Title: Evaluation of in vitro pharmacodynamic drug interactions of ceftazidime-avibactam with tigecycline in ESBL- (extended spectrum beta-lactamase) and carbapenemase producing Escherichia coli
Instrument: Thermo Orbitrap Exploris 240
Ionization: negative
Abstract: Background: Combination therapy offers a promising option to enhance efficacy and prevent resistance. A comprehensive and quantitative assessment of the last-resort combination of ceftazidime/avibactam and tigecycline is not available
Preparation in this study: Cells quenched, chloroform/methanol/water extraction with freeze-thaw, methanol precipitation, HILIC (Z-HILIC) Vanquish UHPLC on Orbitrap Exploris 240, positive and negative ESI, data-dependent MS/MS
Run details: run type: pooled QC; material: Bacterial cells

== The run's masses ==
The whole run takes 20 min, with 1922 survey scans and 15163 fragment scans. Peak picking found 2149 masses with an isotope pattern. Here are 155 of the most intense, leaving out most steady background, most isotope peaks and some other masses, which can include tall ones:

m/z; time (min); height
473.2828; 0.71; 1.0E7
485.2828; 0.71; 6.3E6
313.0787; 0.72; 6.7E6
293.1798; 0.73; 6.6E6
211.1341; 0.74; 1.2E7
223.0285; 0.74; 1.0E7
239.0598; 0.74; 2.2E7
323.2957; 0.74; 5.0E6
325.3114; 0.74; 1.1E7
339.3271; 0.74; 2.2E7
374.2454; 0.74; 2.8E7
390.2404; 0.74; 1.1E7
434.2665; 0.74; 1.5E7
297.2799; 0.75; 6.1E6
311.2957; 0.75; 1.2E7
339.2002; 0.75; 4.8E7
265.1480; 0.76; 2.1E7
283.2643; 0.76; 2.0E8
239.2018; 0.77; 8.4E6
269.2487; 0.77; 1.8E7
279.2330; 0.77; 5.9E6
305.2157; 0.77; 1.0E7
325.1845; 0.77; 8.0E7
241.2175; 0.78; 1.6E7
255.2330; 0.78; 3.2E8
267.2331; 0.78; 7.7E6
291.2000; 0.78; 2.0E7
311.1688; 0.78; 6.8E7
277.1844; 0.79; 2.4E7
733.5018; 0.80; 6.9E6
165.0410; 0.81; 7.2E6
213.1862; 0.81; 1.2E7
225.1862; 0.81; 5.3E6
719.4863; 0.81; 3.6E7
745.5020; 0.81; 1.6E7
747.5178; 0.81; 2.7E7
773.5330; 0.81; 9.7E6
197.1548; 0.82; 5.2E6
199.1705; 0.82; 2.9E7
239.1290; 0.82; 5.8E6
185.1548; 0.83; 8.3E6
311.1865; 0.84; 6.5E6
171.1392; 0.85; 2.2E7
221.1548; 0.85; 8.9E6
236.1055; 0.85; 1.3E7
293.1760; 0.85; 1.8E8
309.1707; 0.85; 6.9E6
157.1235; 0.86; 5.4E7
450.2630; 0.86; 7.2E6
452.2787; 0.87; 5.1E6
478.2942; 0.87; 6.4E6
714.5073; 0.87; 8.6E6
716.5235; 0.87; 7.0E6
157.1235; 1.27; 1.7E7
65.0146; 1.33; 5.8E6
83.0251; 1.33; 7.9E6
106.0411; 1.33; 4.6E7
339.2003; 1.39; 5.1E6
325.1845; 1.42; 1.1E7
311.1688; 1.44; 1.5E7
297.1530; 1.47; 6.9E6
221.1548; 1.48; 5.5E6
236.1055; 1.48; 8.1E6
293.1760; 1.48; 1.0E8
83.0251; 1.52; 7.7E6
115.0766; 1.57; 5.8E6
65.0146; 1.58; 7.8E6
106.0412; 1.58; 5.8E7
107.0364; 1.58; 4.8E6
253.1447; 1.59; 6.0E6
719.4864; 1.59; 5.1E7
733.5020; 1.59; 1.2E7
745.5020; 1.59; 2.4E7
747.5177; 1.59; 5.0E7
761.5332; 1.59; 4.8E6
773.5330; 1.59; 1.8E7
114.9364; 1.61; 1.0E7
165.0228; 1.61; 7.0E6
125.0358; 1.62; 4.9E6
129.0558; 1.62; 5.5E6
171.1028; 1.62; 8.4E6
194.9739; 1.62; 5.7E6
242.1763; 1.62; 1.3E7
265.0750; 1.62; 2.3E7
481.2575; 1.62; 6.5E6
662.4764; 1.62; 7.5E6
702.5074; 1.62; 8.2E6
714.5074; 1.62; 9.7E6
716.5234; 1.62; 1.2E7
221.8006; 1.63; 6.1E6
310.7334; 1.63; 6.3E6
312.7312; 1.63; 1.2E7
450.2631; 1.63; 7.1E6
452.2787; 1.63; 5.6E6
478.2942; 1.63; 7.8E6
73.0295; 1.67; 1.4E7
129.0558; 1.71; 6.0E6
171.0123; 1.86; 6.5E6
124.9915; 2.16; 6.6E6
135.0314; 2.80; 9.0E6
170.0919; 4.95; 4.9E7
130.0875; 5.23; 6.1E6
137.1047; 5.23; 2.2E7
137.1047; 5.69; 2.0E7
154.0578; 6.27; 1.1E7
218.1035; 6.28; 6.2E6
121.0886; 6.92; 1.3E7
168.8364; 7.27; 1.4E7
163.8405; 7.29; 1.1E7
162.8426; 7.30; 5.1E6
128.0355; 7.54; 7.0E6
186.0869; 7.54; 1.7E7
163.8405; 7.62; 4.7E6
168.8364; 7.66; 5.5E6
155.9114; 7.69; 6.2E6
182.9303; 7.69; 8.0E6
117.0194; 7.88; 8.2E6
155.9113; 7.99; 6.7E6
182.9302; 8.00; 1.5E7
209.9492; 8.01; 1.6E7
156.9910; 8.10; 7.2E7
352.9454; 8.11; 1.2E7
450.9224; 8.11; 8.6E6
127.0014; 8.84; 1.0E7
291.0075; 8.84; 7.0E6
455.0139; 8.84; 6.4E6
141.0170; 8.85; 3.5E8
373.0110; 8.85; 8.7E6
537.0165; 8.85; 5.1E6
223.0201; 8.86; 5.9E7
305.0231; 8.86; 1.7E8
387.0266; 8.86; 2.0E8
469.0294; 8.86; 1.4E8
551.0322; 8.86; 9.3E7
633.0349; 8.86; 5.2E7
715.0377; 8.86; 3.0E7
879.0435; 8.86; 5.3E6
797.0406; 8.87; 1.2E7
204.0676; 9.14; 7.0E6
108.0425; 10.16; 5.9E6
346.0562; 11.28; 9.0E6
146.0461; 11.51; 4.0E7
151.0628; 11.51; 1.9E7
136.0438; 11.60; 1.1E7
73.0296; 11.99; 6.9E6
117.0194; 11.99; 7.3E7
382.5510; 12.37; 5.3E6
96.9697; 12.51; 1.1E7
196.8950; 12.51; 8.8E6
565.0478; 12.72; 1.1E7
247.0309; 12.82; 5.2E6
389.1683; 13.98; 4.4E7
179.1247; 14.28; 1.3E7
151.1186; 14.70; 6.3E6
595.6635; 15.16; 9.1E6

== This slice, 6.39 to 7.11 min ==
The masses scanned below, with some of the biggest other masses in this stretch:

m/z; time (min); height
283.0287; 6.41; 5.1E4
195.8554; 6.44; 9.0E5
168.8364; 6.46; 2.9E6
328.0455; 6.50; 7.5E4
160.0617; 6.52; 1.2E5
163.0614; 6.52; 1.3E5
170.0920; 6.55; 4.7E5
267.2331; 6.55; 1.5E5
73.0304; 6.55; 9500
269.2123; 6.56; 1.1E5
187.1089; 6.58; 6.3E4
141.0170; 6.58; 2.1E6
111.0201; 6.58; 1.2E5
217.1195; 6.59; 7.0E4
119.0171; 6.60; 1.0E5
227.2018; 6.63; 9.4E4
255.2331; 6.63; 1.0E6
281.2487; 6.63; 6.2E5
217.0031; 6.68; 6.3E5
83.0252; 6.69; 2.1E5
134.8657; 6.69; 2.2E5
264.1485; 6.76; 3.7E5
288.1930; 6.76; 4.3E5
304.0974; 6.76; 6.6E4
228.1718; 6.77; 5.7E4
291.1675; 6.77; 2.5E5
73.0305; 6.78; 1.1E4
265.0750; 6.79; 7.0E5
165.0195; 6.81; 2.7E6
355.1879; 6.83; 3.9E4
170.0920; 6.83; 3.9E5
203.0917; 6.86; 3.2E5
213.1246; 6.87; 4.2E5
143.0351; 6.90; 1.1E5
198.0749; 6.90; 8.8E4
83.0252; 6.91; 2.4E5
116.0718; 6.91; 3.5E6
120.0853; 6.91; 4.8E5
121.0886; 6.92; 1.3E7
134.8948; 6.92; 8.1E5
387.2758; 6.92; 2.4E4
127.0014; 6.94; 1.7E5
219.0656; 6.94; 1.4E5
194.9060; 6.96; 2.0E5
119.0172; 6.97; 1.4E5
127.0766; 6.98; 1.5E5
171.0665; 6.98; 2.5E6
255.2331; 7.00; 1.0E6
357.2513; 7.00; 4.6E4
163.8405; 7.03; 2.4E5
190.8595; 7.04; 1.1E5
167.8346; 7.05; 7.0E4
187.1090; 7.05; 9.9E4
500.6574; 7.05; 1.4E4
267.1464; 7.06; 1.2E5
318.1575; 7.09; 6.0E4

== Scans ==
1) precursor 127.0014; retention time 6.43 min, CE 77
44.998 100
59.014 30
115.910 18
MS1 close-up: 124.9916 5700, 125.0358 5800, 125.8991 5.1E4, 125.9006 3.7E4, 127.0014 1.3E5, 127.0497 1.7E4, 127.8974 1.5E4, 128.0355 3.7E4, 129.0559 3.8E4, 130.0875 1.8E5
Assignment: Probably not a sample metabolite as such: salt cluster ion, C3H4O4Na-.

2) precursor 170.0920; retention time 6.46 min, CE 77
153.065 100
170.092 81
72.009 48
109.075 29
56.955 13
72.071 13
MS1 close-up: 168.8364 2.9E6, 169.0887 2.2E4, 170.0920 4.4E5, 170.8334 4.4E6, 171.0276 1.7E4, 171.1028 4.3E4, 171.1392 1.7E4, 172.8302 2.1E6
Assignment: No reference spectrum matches. Formula: undetermined. Precursor loses NH3 to 153.065.

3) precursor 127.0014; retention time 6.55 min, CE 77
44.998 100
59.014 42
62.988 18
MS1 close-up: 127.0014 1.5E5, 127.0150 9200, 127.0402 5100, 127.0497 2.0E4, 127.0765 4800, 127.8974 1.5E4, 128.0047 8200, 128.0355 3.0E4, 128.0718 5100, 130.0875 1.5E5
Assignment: Probably not a sample metabolite as such: salt cluster ion, C3H4O4Na-.

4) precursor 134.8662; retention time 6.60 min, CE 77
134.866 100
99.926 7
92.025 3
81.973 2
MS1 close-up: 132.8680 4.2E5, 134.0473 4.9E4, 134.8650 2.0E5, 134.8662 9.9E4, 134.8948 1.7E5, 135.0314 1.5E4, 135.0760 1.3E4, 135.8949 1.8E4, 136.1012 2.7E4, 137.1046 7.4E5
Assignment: Likely inorganic or metal-containing ion. A better scan would help confirm this. The spectrum may be mixed.

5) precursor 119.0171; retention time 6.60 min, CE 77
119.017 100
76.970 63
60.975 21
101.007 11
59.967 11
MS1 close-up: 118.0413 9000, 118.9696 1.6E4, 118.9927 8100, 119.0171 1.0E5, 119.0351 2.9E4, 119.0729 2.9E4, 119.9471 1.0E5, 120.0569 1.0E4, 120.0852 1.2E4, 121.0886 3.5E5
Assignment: Best ion formula, uncertain: C4H7O2S-.

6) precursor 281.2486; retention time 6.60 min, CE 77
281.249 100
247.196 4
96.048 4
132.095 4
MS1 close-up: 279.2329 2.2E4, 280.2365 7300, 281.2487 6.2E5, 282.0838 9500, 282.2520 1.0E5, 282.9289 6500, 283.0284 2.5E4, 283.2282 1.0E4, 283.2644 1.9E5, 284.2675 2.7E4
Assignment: Best ion formula, uncertain: C18H33O2-.

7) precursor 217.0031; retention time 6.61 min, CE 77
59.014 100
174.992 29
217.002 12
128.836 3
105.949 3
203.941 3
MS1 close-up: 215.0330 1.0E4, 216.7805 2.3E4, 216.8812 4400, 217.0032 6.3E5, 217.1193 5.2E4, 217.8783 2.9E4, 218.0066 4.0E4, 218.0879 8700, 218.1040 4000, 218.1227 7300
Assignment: Best ion formula, uncertain: C4H9O8S-. This ion alone may not settle the call.

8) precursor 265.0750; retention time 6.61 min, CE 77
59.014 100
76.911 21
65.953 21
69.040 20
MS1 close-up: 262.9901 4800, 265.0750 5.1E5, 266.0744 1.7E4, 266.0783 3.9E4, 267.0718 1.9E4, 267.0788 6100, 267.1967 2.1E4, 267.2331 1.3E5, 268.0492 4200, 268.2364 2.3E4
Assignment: Best ion formula, uncertain: C10H17O6S-. A better scan would help confirm this.

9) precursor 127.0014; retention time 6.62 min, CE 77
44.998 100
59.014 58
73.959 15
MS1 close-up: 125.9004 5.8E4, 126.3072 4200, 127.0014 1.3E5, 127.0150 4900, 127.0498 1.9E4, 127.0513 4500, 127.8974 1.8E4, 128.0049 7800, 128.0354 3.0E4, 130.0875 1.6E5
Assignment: Probably not a sample metabolite as such: salt cluster ion, C3H4O4Na-.

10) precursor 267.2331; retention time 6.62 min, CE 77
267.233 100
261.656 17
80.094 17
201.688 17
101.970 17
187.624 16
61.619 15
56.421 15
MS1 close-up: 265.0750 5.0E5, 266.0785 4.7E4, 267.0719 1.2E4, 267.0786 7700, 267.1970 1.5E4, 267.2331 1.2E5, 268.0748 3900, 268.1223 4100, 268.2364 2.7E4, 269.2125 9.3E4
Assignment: Composition C17H31O2-; not identified further. A better scan would help confirm this. Some main peaks are unassigned, so the spectrum may be mixed.

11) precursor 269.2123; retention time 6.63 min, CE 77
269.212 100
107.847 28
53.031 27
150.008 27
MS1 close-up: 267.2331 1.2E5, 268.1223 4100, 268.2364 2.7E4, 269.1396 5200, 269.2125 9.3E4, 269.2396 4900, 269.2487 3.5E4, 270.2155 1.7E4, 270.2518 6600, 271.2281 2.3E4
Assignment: Best ion formula, uncertain: C16H29O3-. A better scan would help confirm this.

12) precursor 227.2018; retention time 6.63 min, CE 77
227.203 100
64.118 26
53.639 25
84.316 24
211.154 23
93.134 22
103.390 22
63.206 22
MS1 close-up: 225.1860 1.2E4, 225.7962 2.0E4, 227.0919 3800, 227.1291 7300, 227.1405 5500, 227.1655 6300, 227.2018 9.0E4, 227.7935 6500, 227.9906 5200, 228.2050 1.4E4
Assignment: Best ion formula, uncertain: C14H27O2-. A better scan would help confirm this. Some main peaks are unassigned, so the spectrum may be mixed.

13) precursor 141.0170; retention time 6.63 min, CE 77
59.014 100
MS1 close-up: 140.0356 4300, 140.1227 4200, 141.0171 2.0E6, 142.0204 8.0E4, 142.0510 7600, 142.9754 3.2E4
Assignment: Best ion formula, uncertain: C4H6NaO4-. This ion alone may not settle the call.

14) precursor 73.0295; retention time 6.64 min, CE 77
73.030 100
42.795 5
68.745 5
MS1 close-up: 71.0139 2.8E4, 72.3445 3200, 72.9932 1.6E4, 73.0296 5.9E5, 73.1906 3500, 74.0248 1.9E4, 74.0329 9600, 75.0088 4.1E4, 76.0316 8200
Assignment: Composition C3H5O2-; not identified further. A better scan would help confirm this.

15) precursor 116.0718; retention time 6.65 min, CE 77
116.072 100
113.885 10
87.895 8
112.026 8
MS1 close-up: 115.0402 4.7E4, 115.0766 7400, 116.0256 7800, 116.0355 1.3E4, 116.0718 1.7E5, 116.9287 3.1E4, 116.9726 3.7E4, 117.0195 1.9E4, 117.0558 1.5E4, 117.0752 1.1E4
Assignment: Composition C5H10NO2-; not identified further.

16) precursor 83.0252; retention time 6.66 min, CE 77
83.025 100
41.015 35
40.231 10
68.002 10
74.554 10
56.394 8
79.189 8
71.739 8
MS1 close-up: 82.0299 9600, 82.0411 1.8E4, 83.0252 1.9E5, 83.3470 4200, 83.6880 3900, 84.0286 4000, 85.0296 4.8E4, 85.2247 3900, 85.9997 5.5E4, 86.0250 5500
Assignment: Ion C3H3N2O-, likely [M-H]- of C3H4N2O; structure open.
Structure candidates for C3H4N2O [M-H]-, most likely first: N-cyanoacetamide, CC(=O)NC#N: 0.39; other: 0.61

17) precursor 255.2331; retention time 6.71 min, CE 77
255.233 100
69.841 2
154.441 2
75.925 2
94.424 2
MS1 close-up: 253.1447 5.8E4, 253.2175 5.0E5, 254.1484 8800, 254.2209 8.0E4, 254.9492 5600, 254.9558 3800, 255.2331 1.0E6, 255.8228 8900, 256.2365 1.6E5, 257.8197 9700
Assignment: Best ion formula, uncertain: C16H31O2-. A better scan would help confirm this.

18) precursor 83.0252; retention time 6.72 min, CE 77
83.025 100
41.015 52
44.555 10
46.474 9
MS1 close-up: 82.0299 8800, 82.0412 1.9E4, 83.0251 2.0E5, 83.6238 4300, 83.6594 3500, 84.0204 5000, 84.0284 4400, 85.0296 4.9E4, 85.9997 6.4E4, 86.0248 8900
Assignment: Composition C3H3N2O-; not identified further. A better scan would help confirm this.
Structure candidates for C3H4N2O [M-H]-, most likely first: 1,3-Dihydroimidazol-2-one, O=c1[nH]cc[nH]1: 0.26; 4H-1,3-oxazol-5-imine, N=C1CN=CO1: 0.05; Cyanoacetamide, N#CCC(N)=O: 0.04; other: 0.65

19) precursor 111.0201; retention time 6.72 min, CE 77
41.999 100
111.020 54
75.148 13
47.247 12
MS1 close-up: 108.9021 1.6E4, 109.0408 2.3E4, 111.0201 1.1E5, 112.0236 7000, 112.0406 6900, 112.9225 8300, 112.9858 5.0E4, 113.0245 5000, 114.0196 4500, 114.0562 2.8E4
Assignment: Composition C4H3N2O2-; not identified further. A better scan would help confirm this.

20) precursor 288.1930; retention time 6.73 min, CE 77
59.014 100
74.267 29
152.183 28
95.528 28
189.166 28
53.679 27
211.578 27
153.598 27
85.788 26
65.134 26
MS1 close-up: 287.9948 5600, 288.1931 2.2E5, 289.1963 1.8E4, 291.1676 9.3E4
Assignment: Best ion formula, uncertain: C13H26N3O4-. Some main peaks are unassigned, so the spectrum may be mixed.

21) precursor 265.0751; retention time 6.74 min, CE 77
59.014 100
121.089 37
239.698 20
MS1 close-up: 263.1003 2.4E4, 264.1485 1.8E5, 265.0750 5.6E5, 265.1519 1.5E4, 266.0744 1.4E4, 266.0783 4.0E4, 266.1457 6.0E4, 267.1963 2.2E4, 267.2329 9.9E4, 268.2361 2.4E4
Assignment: Ion C10H17O6S-, likely [M-H]- of C10H18O6S; structure open. A better scan would help confirm this.

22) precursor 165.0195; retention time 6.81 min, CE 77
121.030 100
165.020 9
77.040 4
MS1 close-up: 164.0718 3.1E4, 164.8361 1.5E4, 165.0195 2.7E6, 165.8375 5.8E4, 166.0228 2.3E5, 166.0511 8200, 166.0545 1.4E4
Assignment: Ion C8H5O4-, likely [M-H]- of C8H6O4; structure open.
Structure candidates for C8H6O4 [M-H]-, most likely first: Terephthalic acid, O=C(O)c1ccc(C(=O)O)cc1: 0.41; other: 0.59

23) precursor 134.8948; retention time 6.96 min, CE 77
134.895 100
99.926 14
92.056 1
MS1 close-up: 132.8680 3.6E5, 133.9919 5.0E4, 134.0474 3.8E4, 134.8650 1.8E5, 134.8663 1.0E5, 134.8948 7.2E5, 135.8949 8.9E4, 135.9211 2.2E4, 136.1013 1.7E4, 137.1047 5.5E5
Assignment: Likely inorganic or metal-containing ion. A better scan would help confirm this.

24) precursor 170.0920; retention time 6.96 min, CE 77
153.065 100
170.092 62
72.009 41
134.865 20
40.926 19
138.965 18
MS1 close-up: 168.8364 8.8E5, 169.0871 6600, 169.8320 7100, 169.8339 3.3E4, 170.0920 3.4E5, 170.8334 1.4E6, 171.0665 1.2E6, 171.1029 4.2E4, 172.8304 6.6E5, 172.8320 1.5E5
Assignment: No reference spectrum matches. Formula: undetermined. Precursor loses NH3 to 153.065.

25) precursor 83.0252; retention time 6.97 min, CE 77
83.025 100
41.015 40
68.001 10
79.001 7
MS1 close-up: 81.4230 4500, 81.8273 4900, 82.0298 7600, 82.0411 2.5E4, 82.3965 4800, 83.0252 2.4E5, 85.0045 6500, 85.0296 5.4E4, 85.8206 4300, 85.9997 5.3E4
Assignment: Ion C3H3N2O-, likely [M-H]- of C3H4N2O; structure open.
Structure candidates for C3H4N2O [M-H]-, most likely first: 1,3-Dihydroimidazol-2-one, O=c1[nH]cc[nH]1: 0.28; Cyanoacetamide, N#CCC(N)=O: 0.05; methyl cyanomethanimidate, COC(=N)C#N: 0.03; other: 0.64

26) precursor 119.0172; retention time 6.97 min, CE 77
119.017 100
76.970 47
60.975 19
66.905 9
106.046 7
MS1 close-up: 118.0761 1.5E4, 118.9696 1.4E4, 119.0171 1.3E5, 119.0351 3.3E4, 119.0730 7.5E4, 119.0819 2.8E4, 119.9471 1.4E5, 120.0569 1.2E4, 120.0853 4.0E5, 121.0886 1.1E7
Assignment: Best ion formula, uncertain: C4H7O2S-. The spectrum may be mixed.

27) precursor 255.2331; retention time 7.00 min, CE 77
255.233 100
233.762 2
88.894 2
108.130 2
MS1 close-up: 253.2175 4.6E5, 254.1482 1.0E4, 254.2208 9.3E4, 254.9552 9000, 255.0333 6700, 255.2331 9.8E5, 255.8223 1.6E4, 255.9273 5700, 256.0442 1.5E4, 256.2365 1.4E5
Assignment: Composition C16H31O2-; not identified further.

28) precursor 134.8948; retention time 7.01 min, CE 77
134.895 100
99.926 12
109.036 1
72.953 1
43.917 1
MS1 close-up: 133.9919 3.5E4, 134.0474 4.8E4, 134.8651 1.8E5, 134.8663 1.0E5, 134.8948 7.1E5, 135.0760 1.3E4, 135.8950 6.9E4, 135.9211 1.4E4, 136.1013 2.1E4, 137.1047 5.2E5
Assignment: Likely inorganic or metal-containing ion. A better scan would help confirm this.

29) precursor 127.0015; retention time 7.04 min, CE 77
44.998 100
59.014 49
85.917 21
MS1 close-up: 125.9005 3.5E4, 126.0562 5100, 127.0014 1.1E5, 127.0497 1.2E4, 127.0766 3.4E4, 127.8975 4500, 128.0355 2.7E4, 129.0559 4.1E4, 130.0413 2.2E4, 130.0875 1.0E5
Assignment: Probably not a sample metabolite as such: salt cluster ion, C3H4O4Na-. A better scan would help confirm this.

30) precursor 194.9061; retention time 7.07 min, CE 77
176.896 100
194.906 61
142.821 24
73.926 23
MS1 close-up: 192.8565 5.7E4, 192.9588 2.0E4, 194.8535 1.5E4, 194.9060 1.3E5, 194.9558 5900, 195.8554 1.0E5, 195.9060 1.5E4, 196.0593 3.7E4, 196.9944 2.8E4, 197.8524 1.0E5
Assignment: Likely inorganic or metal-containing ion. A better scan would help confirm this.

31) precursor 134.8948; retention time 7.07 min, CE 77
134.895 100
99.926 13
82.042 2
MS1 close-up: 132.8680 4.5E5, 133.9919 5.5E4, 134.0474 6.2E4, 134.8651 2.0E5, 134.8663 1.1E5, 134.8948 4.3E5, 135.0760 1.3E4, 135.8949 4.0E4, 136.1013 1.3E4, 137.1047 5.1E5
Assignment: Likely inorganic or metal-containing ion. A better scan would help confirm this.

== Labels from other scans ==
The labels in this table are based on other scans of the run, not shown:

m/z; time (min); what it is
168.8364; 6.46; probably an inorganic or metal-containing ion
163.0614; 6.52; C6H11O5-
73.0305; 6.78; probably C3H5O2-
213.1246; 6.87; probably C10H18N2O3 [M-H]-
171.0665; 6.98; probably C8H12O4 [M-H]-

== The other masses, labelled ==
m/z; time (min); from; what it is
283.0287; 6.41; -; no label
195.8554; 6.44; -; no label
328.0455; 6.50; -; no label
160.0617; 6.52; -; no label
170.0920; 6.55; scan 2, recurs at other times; no label (perhaps background, or a peak's tail)
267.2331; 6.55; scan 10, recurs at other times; probably C17H31O2- (the spectrum may be mixed) (perhaps background, or a peak's tail)
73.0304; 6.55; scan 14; probably C3H5O2-
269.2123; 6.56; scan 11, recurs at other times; tentatively C16H29O3- (perhaps background, or a peak's tail)
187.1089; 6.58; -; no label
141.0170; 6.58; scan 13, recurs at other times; tentatively C4H6NaO4- (perhaps background, or a peak's tail)
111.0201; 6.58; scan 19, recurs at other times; probably C4H3N2O2- (perhaps background, or a peak's tail)
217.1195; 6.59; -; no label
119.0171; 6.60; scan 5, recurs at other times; tentatively C4H7O2S- (perhaps background, or a peak's tail)
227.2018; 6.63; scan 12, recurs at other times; tentatively C14H27O2- (the spectrum may be mixed) (perhaps background, or a peak's tail)
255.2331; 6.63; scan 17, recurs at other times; tentatively C16H31O2- (perhaps background, or a peak's tail)
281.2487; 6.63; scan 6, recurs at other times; tentatively C18H33O2- (perhaps background, or a peak's tail)
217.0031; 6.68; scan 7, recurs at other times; tentatively C4H9O8S- (perhaps background, or a peak's tail)
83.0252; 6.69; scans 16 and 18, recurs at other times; probably C3H4N2O [M-H]- (perhaps background, or a peak's tail)
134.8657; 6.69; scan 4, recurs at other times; probably an inorganic or metal-containing ion (perhaps background, or a peak's tail)
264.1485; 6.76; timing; probably [M+Cl]- of the molecule that gives 288.1930 (tentatively C11H23N3O2)
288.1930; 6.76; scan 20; tentatively C13H26N3O4- (the spectrum may be mixed), which with 228.1718, 264.1485 and 291.1675 fits [M+CH3COO]- of C11H23N3O2
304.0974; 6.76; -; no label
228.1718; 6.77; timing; probably [M-H]- of the molecule that gives 288.1930 (tentatively C11H23N3O2)
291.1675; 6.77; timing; probably [M+NO3]- of the molecule that gives 288.1930 (tentatively C11H23N3O2)
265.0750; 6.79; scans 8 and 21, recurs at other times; probably C10H18O6S [M-H]- (perhaps background, or a peak's tail)
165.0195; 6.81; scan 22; probably C8H6O4 [M-H]-
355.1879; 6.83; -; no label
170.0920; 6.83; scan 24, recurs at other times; no label (perhaps background, or a peak's tail)
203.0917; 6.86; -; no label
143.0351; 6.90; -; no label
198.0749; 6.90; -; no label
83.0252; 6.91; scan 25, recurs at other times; probably C3H4N2O [M-H]- (perhaps background, or a peak's tail)
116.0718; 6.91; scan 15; probably C5H10NO2-
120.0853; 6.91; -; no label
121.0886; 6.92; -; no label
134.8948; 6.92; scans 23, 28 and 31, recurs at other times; probably an inorganic or metal-containing ion (perhaps background, or a peak's tail)
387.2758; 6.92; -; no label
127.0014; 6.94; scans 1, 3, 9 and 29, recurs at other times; probably a salt cluster ion (perhaps background, or a peak's tail)
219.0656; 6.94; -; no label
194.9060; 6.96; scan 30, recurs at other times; probably an inorganic or metal-containing ion (perhaps background, or a peak's tail)
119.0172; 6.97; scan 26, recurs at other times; tentatively C4H7O2S- (the spectrum may be mixed) (perhaps background, or a peak's tail)
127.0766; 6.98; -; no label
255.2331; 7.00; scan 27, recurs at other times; probably C16H31O2- (perhaps background, or a peak's tail)
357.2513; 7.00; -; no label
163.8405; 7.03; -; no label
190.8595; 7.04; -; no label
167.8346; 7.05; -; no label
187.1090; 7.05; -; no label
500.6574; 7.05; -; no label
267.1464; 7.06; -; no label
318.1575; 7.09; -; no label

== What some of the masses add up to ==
- At 6.76 min, 4 masses probably come from one molecule, C11H23N3O2: 288.1930 [M+CH3COO]-, 228.1718 [M-H]-, 264.1485 [M+Cl]- and 291.1675 [M+NO3]-.